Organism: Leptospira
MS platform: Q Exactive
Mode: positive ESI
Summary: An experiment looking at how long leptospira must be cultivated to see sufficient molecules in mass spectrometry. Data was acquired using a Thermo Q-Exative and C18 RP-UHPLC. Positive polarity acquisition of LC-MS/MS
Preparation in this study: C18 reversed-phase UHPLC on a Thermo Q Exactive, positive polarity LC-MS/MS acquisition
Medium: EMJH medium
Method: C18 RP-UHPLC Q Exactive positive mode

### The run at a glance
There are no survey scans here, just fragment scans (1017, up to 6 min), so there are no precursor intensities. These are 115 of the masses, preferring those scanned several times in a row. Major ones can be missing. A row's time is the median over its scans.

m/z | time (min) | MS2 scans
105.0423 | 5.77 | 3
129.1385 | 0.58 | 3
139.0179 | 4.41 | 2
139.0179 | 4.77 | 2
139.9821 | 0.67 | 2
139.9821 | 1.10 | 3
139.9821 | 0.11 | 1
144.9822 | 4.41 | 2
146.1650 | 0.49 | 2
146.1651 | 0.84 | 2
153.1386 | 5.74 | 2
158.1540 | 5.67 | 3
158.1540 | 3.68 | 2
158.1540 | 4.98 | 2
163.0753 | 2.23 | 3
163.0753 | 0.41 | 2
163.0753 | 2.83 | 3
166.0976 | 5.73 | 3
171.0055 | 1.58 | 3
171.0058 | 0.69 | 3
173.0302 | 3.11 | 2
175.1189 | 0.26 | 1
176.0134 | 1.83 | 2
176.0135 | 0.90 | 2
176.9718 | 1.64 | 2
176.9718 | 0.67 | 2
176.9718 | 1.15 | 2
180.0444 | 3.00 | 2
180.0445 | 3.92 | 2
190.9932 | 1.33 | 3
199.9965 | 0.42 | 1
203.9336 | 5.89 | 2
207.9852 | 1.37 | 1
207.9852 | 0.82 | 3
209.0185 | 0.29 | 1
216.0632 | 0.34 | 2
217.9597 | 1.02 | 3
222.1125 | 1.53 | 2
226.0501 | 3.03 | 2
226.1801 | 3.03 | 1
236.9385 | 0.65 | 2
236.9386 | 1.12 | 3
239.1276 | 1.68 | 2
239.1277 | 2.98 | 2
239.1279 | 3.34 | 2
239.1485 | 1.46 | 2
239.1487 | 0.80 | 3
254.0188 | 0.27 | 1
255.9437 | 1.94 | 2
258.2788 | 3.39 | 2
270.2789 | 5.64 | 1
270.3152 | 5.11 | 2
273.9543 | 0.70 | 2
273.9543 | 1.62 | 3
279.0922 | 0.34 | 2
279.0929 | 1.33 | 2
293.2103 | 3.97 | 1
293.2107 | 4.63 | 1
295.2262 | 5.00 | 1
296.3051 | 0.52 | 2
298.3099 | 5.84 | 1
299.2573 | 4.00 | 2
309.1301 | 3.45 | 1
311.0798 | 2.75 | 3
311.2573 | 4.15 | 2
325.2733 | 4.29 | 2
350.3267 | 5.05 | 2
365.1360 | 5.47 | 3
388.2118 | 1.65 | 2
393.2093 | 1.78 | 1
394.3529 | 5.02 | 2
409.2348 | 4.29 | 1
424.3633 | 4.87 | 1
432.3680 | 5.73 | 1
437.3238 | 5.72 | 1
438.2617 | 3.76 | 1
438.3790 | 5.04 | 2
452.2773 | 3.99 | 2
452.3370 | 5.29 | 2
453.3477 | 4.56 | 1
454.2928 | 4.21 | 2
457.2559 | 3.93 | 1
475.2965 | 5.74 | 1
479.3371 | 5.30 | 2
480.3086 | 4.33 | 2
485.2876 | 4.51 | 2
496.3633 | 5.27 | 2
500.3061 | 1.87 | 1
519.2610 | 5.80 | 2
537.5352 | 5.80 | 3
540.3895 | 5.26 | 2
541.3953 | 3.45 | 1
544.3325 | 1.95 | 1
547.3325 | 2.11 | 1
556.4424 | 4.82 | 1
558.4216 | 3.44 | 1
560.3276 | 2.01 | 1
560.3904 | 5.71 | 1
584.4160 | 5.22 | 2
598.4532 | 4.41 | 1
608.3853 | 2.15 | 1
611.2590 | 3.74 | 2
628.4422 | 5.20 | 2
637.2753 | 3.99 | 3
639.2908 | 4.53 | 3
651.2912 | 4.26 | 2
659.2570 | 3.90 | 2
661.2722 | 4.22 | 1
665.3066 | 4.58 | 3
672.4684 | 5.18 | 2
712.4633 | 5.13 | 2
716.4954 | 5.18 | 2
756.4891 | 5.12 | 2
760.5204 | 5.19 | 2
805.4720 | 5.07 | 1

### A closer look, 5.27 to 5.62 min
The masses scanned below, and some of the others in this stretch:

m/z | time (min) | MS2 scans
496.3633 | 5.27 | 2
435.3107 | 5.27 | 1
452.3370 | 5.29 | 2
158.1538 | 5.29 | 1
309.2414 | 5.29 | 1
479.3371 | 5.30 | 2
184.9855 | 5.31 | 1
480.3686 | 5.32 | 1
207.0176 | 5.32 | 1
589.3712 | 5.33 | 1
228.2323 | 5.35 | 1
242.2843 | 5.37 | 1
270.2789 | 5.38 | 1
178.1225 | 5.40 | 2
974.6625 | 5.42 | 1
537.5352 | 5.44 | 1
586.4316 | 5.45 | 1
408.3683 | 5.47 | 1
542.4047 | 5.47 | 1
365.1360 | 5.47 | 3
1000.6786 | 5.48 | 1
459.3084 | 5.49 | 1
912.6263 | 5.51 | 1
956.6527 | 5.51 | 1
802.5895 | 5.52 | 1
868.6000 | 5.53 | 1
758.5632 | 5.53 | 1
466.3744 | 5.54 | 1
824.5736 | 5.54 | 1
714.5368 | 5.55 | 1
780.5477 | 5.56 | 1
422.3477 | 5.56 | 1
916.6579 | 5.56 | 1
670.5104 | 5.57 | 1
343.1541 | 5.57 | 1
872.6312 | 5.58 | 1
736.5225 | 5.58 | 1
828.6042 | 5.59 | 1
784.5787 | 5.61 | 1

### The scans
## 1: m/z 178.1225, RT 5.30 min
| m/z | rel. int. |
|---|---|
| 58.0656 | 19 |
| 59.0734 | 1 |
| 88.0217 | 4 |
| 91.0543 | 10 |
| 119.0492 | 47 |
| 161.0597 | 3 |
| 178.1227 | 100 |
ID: The ion is C11H16NO+. (p = 1.00).
Chance of each structure for C11H16NO [M]+:
- (3-formylphenyl)methyl-trimethylazanium, C[N+](C)(C)Cc1cccc(C=O)c1 (0.34)
- (2-formylphenyl)methyl-trimethylazanium, C[N+](C)(C)Cc1ccccc1C=O (0.27)
- trimethyl(phenacyl)azanium, C[N+](C)(C)CC(=O)c1ccccc1 (0.16)
- (4-formylphenyl)methyl-trimethylazanium, C[N+](C)(C)Cc1ccc(C=O)cc1 (0.04)
- not listed (0.19)
Annotated peaks:
- 178.1227: C11H16NO+ (precursor)
- 119.0492: C8H7O+
- 91.0543: C7H7+
- 58.0656: C3H8N+

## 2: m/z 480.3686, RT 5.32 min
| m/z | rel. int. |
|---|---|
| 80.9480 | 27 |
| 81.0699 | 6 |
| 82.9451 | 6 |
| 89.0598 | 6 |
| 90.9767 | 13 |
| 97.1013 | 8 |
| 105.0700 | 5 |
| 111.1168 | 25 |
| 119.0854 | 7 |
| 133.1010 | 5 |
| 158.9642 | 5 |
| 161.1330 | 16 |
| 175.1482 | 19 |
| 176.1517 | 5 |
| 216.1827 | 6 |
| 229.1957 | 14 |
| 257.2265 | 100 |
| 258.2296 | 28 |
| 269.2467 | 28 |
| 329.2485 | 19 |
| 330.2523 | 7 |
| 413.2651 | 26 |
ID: Likely formula C28H46O5 ([M+NH4]+, ion C28H50NO5+). (p = 0.94).
Annotated peaks:
- 257.2265: C19H29+
- 229.1957: C17H25+
- 175.1482: C13H19+
- 161.1330: C12H17+
- 133.1010: C10H13+
- 119.0854: C9H11+
- 111.1168: C8H15+
- 105.0700: C8H9+
- 97.1013: C7H13+
- 81.0699: C6H9+

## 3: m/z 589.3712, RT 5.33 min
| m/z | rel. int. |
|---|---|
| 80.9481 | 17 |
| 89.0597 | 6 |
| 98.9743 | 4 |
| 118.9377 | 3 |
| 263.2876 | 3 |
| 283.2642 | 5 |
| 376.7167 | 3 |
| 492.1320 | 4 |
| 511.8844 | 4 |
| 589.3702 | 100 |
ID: Tentative composition C32H54NaO8+. Another ion of the same compound would help confirm this.

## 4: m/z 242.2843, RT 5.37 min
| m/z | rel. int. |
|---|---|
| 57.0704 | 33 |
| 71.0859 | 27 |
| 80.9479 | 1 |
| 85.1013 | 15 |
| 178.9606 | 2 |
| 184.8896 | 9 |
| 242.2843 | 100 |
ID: The ion is C16H36N+. (p = 1.00).
Annotated peaks:
- 242.2843: C16H36N+ (precursor)
- 85.1013: C6H13+
- 71.0859: C5H11+
- 57.0704: C4H9+

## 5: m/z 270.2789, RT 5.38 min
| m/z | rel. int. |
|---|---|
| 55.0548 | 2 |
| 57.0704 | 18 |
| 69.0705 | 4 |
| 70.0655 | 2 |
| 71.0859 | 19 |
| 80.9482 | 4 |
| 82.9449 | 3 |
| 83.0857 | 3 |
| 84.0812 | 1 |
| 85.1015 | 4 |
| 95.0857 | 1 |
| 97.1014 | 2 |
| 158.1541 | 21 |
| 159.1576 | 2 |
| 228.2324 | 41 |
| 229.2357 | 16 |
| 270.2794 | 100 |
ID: Likely formula C17H35NO ([M+H]+, ion C17H36NO+). (p = 0.97).
Annotated peaks:
- 270.2794: C17H36NO+ (precursor)
- 228.2324: C14H30NO+
- 158.1541: C9H20NO+
- 85.1015: C6H13+
- 83.0857: C6H11+
- 71.0859: C5H11+
- 70.0655: C4H8N+
- 69.0705: C5H9+
- 57.0704: C4H9+

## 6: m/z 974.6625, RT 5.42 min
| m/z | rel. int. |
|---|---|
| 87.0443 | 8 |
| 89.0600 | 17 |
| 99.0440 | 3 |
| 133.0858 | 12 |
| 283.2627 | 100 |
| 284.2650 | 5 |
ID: Low-mass fragments fit 133.0858 C6H13O3+, 89.0600 C4H9O2+, 87.0443 C4H7O2+. Commonly read as 89.0600 (polyethylene glycol unit), though other structures fit. No confident formula. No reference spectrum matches.

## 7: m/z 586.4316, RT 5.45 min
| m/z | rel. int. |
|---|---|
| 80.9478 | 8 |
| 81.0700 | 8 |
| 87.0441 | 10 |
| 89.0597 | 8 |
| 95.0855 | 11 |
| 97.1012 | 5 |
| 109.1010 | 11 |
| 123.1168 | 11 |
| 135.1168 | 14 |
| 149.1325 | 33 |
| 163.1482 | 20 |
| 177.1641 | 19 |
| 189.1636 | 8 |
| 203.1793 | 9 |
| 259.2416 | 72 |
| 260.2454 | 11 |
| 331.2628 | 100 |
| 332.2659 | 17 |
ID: Low-mass fragments fit 163.1482 C12H19+, 149.1325 C11H17+, 135.1168 C10H15+, 123.1168 C9H15+, 109.1010 C8H13+, 95.0855 C7H11+, 89.0597 C4H9O2+, 87.0441 C4H7O2+, 81.0700 C6H9+. No confident formula. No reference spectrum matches.

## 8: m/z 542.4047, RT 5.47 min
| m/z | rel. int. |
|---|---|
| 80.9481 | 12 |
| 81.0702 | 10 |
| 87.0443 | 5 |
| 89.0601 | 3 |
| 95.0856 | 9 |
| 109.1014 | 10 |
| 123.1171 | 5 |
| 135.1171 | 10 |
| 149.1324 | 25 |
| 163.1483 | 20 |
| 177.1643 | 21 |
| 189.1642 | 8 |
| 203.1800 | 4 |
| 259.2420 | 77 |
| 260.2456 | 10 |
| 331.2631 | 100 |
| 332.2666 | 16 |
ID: Low-mass fragments fit 163.1483 C12H19+, 149.1324 C11H17+, 135.1171 C10H15+, 109.1014 C8H13+, 95.0856 C7H11+, 81.0702 C6H9+. No confident formula. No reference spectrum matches.

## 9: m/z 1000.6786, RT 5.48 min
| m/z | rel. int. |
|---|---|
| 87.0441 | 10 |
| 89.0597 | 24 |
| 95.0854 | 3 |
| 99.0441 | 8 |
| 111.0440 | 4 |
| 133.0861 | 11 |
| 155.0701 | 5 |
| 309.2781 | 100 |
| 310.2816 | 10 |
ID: Low-mass fragments fit 155.0701 C8H11O3+, 133.0861 C6H13O3+, 99.0441 C5H7O2+, 89.0597 C4H9O2+, 87.0441 C4H7O2+. Commonly read as 89.0597 (polyethylene glycol unit), though other structures fit. No confident formula. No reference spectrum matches.

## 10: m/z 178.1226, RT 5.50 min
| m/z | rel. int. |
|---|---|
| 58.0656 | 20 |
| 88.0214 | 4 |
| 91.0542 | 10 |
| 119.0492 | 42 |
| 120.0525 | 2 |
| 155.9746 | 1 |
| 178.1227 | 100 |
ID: The ion is C11H16NO+. (p = 1.00).
Chance of each structure for C11H16NO [M]+:
- (3-formylphenyl)methyl-trimethylazanium, C[N+](C)(C)Cc1cccc(C=O)c1 (0.34)
- (2-formylphenyl)methyl-trimethylazanium, C[N+](C)(C)Cc1ccccc1C=O (0.27)
- trimethyl(phenacyl)azanium, C[N+](C)(C)CC(=O)c1ccccc1 (0.16)
- (4-formylphenyl)methyl-trimethylazanium, C[N+](C)(C)Cc1ccc(C=O)cc1 (0.04)
- not listed (0.19)
Annotated peaks:
- 178.1227: C11H16NO+ (precursor)
- 119.0492: C8H7O+
- 91.0542: C7H7+
- 58.0656: C3H8N+

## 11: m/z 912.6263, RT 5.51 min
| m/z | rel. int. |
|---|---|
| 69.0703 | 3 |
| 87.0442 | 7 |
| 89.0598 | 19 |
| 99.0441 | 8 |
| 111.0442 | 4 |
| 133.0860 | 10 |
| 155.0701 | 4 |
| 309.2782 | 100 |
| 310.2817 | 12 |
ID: Likely formula C46H86O16 ([M+NH4]+, ion C46H90NO16+). (p = 0.81).
Annotated peaks:
- 309.2782: C20H37O2+
- 155.0701: C8H11O3+
- 133.0860: C6H13O3+
- 99.0441: C5H7O2+
- 89.0598: C4H9O2+
- 87.0442: C4H7O2+

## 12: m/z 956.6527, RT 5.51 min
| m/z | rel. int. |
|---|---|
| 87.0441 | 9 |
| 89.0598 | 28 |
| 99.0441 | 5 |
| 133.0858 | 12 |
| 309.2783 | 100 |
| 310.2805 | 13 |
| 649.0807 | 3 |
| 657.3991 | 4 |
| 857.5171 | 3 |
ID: Tentative composition C48H94NO17+. (p = 0.66).
Annotated peaks:
- 309.2783: C20H37O2+
- 133.0858: C6H13O3+
- 99.0441: C5H7O2+
- 89.0598: C4H9O2+
- 87.0441: C4H7O2+

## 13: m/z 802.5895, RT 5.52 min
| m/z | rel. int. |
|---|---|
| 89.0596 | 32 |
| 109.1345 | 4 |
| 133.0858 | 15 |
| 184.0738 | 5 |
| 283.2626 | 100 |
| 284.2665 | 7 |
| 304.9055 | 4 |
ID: Likely CCCCCCCCCCCCCCCC(=O)OCCOCCOCCOCCOCCOCCOCCOCCOCCOCCOCCOCCO or a close isomer (C40H80O14, [M+NH4]+). (p = 0.72).
Annotated peaks:
- 283.2626: C18H35O2+
- 133.0858: C6H13O3+
- 89.0596: C4H9O2+

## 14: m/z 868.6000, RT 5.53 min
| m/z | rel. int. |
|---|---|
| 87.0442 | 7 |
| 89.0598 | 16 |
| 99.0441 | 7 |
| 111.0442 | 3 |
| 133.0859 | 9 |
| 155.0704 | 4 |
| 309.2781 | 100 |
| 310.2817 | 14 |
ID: Tentative composition C44H86NO15+. (p = 0.64).
Annotated peaks:
- 309.2781: C20H37O2+
- 155.0704: C8H11O3+
- 133.0859: C6H13O3+
- 99.0441: C5H7O2+
- 89.0598: C4H9O2+
- 87.0442: C4H7O2+

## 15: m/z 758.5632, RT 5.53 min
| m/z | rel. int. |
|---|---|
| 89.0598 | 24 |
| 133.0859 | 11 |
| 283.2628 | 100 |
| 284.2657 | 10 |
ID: Likely CCCCCCCCCCCCCCCC(=O)OCCOCCOCCOCCOCCOCCOCCOCCOCCOCCOCCO or a close isomer (C38H76O13, [M+NH4]+). (p = 0.71).
Annotated peaks:
- 283.2628: C18H35O2+
- 133.0859: C6H13O3+
- 89.0598: C4H9O2+

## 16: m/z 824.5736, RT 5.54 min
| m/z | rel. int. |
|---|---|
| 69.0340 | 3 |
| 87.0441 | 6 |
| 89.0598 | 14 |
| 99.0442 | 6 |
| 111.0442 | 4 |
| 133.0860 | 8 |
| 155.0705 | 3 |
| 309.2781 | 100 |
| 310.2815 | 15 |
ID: Tentative composition C40H83NNaO14+. Another ion of the same compound would help confirm this. (p = 0.78).
Annotated peaks:
- 309.2781: C20H37O2+
- 133.0860: C6H13O3+
- 99.0442: C5H7O2+
- 89.0598: C4H9O2+
- 87.0441: C4H7O2+

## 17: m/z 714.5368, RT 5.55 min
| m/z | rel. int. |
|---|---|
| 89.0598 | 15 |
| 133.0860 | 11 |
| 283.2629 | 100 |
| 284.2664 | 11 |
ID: Likely CCCCCCCCCCCCCCCC(=O)OCCOCCOCCOCCOCCOCCOCCOCCOCCOCCO or a close isomer (C36H72O12, [M+NH4]+). (p = 0.74).
Annotated peaks:
- 283.2629: C18H35O2+
- 133.0860: C6H13O3+
- 89.0598: C4H9O2+

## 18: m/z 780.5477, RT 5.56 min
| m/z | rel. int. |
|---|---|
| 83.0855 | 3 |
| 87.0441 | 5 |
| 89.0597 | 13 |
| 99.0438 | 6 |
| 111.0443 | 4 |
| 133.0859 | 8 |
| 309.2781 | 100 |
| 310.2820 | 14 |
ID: Likely formula C40H74O13 ([M+NH4]+, ion C40H78NO13+). (p = 0.82).
Annotated peaks:
- 309.2781: C20H37O2+
- 133.0859: C6H13O3+
- 111.0443: C6H7O2+
- 99.0438: C5H7O2+
- 89.0597: C4H9O2+
- 87.0441: C4H7O2+

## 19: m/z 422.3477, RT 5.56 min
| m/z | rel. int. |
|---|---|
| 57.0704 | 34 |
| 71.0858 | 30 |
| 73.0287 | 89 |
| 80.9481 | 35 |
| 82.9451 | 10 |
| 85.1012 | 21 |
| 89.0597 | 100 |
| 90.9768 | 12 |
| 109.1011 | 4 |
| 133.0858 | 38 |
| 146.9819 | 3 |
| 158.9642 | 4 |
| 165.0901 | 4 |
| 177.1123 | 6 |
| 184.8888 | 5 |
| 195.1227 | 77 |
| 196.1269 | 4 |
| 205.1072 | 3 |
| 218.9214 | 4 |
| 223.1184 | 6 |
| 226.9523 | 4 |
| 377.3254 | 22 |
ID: Likely formula C22H44O6 ([M+NH4]+, ion C22H48NO6+). (p = 0.93).
Annotated peaks:
- 377.3254: C21H45O5+
- 223.1184: C9H19O6+
- 195.1227: C8H19O5+
- 109.1011: C8H13+
- 85.1012: C6H13+
- 73.0287: C3H5O2+
- 71.0858: C5H11+
- 57.0704: C4H9+

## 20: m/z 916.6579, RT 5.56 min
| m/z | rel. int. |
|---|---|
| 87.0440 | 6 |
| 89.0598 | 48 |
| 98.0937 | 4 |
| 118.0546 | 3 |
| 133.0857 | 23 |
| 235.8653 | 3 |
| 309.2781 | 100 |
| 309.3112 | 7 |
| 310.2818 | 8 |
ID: Likely CCCCCCCCC=CCCCCCCCC(=O)OCCOCCOCCOCCOCCOCCOCCOCCOCCOCCOCCOCCOCCOCCO or a close isomer (C46H90O16, [M+NH4]+). (p = 0.73).
Annotated peaks:
- 309.2781: C20H37O2+
- 133.0857: C6H13O3+
- 89.0598: C4H9O2+
- 87.0440: C4H7O2+

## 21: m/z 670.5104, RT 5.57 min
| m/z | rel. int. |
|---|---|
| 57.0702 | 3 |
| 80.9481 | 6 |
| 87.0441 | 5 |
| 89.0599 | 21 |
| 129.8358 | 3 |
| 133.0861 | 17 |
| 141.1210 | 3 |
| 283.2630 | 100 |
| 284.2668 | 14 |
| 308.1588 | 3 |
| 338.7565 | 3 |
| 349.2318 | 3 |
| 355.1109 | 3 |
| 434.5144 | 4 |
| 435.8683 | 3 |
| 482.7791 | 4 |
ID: [M+NH4]+ of C34H68O11; a weak lead is CCCCCCCCCCCCCCCC(=O)OCCOCCOCCOCCOCCOCCOCCOCCOCCO or something close to it. (p = 0.68).
Annotated peaks:
- 283.2630: C18H35O2+
- 133.0861: C6H13O3+
- 89.0599: C4H9O2+
- 87.0441: C4H7O2+

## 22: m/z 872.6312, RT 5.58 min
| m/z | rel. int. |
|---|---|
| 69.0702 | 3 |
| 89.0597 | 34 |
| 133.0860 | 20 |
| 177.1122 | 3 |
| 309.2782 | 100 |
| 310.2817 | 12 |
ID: Likely formula C44H86O15 ([M+NH4]+, ion C44H90NO15+). (p = 0.91).
Chance of each structure for C44H86O15 [M+NH4]+:
- CCCCCCCCC=CCCCCCCCC(=O)OCCOCCOCCOCCOCCOCCOCCOCCOCCOCCOCCOCCOCCO (in silico) (0.20)
- not listed (0.80)
Annotated peaks:
- 309.2782: C20H37O2+
- 133.0860: C6H13O3+
- 89.0597: C4H9O2+

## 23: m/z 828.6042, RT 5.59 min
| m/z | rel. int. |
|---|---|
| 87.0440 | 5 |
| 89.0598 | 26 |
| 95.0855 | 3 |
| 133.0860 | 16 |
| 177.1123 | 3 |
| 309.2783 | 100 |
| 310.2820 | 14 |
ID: [M+NH4]+ of C42H82O14; a weak lead is CCCCCCCCC=CCCCCCCCC(=O)OCCOCCOCCOCCOCCOCCOCCOCCOCCOCCOCCOCCO or something close to it. (p = 0.69).
Annotated peaks:
- 309.2783: C20H37O2+
- 133.0860: C6H13O3+
- 89.0598: C4H9O2+
- 87.0440: C4H7O2+

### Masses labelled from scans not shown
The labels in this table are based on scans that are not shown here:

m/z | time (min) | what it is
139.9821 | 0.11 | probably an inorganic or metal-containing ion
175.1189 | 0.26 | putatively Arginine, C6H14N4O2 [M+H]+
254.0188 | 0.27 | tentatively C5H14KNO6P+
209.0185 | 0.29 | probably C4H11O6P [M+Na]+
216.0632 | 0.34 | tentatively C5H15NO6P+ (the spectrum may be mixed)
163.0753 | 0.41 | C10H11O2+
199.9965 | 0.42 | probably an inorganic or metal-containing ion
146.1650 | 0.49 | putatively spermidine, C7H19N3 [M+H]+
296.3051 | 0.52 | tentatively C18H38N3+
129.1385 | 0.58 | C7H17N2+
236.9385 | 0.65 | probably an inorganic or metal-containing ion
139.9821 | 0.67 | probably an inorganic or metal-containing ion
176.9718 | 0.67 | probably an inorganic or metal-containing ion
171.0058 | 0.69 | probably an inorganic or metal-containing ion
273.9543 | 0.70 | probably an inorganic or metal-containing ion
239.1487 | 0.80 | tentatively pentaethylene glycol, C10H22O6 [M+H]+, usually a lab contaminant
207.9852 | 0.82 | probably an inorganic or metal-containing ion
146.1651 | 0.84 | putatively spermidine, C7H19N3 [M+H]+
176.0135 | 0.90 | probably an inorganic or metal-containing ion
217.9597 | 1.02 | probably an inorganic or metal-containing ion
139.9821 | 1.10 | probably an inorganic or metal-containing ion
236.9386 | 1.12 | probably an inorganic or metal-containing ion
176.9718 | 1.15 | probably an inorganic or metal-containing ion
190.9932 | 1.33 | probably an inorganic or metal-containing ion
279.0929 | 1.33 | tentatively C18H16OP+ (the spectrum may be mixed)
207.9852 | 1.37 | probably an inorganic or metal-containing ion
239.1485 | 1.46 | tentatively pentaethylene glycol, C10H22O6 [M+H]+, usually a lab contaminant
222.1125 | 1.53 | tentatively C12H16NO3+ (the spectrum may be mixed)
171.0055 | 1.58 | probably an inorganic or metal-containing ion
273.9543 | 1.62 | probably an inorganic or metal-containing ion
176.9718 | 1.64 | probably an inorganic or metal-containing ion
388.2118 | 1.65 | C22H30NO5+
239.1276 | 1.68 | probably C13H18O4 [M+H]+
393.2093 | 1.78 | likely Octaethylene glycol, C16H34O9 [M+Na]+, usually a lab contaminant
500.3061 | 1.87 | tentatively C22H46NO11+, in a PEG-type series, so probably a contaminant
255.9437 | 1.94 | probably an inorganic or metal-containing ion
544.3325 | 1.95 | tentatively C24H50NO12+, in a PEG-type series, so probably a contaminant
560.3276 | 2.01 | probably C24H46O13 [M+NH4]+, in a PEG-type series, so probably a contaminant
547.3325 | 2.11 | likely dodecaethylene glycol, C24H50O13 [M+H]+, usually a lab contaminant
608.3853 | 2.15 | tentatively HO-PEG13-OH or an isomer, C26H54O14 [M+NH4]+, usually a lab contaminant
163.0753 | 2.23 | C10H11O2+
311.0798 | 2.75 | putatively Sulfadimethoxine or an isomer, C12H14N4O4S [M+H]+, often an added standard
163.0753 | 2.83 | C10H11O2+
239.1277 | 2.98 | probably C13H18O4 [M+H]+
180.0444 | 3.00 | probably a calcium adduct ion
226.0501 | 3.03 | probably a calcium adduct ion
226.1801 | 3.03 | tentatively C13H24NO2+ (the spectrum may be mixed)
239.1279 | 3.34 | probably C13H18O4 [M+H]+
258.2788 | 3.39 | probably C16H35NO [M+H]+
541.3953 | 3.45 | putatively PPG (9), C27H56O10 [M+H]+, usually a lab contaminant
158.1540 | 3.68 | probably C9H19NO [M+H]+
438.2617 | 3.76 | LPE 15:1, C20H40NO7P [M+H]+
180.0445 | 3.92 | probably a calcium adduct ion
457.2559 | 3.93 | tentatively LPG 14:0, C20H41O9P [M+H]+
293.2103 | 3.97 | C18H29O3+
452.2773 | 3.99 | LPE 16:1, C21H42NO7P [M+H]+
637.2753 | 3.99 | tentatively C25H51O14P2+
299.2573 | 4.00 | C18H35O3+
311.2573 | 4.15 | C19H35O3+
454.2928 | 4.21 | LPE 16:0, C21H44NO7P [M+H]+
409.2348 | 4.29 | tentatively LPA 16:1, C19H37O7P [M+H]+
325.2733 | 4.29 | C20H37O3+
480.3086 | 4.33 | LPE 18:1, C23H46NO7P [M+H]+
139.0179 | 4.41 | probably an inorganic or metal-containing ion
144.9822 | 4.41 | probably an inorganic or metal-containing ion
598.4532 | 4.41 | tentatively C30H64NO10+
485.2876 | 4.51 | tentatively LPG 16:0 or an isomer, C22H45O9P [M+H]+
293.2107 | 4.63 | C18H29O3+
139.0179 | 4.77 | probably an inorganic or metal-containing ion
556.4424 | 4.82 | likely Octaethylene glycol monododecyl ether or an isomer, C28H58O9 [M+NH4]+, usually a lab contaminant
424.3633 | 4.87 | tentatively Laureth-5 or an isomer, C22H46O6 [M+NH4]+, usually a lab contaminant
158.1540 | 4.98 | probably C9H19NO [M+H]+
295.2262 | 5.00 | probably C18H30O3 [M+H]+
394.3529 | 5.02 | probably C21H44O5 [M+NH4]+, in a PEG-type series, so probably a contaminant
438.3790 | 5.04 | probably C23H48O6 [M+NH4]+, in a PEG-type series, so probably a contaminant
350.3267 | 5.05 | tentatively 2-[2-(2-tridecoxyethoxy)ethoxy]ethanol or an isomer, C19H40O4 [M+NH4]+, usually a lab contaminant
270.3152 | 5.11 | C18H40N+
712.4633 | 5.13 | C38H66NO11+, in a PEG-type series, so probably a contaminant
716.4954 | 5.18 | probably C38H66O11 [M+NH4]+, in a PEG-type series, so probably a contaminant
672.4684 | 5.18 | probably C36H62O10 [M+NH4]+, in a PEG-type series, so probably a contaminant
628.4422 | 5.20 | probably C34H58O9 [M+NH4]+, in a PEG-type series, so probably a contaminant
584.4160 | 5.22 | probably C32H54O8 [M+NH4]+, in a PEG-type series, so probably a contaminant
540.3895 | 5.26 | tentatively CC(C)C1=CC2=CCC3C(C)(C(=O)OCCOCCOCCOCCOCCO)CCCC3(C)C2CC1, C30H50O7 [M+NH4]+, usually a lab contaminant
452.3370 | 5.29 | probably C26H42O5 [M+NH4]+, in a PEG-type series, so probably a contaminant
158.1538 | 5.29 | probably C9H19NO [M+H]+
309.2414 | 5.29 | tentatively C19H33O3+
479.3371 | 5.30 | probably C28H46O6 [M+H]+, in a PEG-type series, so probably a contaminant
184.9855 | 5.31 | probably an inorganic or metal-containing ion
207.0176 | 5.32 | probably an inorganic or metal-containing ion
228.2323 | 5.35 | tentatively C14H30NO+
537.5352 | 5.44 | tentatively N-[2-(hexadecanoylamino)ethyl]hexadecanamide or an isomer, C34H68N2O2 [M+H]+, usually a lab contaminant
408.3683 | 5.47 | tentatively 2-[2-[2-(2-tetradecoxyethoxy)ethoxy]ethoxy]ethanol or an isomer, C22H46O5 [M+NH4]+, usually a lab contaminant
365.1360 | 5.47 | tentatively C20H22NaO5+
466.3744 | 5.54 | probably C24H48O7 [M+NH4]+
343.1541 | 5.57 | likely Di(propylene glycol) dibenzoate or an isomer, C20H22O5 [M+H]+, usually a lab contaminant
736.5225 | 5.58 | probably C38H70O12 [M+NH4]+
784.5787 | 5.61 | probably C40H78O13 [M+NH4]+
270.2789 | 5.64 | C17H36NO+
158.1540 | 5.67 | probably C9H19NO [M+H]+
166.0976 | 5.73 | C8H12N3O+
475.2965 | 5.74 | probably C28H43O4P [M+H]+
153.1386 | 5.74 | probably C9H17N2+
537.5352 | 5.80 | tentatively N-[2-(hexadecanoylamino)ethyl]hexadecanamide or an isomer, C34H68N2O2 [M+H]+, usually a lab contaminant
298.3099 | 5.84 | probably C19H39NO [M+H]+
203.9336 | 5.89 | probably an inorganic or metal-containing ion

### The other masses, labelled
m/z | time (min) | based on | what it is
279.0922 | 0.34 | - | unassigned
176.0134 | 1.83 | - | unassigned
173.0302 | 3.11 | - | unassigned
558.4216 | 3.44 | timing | probably [M+NH4]+ of the molecule that gives 541.3953 (putatively PPG (9)), usually a lab contaminant
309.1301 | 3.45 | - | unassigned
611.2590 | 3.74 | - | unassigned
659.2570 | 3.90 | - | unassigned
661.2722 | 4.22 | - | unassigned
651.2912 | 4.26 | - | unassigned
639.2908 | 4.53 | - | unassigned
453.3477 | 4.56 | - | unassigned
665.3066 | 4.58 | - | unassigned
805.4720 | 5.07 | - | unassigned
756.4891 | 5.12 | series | likely an ethoxylated polymer, one of a series 44.026 Da apart in neutral mass
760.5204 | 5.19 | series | likely an ethoxylated polymer, one of a series 44.026 Da apart in neutral mass
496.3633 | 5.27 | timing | probably [M+NH4]+ of the molecule that gives 479.3371 (C28H46O6), in a PEG-type series, so probably a contaminant
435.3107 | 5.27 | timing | probably [M+H]+ of the molecule that gives 452.3370 (C26H42O5), in a PEG-type series, so probably a contaminant
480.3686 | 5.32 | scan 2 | probably C28H46O5 [M+NH4]+
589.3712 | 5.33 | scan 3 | tentatively C32H54NaO8+
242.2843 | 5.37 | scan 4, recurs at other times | C16H36N+ (perhaps background, or a peak's tail)
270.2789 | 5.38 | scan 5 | probably C17H35NO [M+H]+
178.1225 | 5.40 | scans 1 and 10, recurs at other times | C11H16NO+ (perhaps background, or a peak's tail)
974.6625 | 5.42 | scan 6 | unassigned
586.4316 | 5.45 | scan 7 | unassigned
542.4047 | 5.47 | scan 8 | unassigned
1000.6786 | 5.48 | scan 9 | unassigned
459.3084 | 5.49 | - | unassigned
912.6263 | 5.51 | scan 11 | probably C46H86O16 [M+NH4]+
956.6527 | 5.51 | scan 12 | tentatively C48H94NO17+
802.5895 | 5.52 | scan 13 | likely CCCCCCCCCCCCCCCC(=O)OCCOCCOCCOCCOCCOCCOCCOCCOCCOCCOCCOCCO or an isomer, C40H80O14 [M+NH4]+, usually a lab contaminant
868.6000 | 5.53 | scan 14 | tentatively C44H86NO15+
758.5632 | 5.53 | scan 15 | likely CCCCCCCCCCCCCCCC(=O)OCCOCCOCCOCCOCCOCCOCCOCCOCCOCCOCCO or an isomer, C38H76O13 [M+NH4]+, usually a lab contaminant
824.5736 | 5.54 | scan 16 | tentatively C40H83NNaO14+
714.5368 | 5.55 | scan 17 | likely CCCCCCCCCCCCCCCC(=O)OCCOCCOCCOCCOCCOCCOCCOCCOCCOCCO or an isomer, C36H72O12 [M+NH4]+, usually a lab contaminant
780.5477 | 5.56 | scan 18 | probably C40H74O13 [M+NH4]+
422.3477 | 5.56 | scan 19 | probably C22H44O6 [M+NH4]+
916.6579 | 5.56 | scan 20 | likely CCCCCCCCC=CCCCCCCCC(=O)OCCOCCOCCOCCOCCOCCOCCOCCOCCOCCOCCOCCOCCOCCO or an isomer, C46H90O16 [M+NH4]+, usually a lab contaminant
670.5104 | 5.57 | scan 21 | tentatively CCCCCCCCCCCCCCCC(=O)OCCOCCOCCOCCOCCOCCOCCOCCOCCO or an isomer, C34H68O11 [M+NH4]+, usually a lab contaminant
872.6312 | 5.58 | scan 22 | probably C44H86O15 [M+NH4]+
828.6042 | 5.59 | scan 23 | tentatively CCCCCCCCC=CCCCCCCCC(=O)OCCOCCOCCOCCOCCOCCOCCOCCOCCOCCOCCOCCO or an isomer, C42H82O14 [M+NH4]+, usually a lab contaminant
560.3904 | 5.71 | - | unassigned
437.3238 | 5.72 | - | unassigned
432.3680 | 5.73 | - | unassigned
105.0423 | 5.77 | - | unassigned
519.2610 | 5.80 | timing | probably [M+2Na-H]+ of the molecule that gives 475.2965 (C28H43O4P)

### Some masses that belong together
- At 3.45 min, 2 masses probably come from one molecule, putatively PPG (9) (C27H56O10), usually a lab contaminant: 541.3953 [M+H]+ and 558.4216 [M+NH4]+.
- At 5.29 min, 2 masses probably come from one molecule, C26H42O5, in a PEG-type series, so probably a contaminant: 452.3370 [M+NH4]+ and 435.3107 [M+H]+.
- At 5.30 min, 2 masses probably come from one molecule, C28H46O6, in a PEG-type series, so probably a contaminant: 479.3371 [M+H]+ and 496.3633 [M+NH4]+.
- At 5.74 min, 2 masses probably come from one molecule, C28H43O4P: 475.2965 [M+H]+ and 519.2610 [M+2Na-H]+.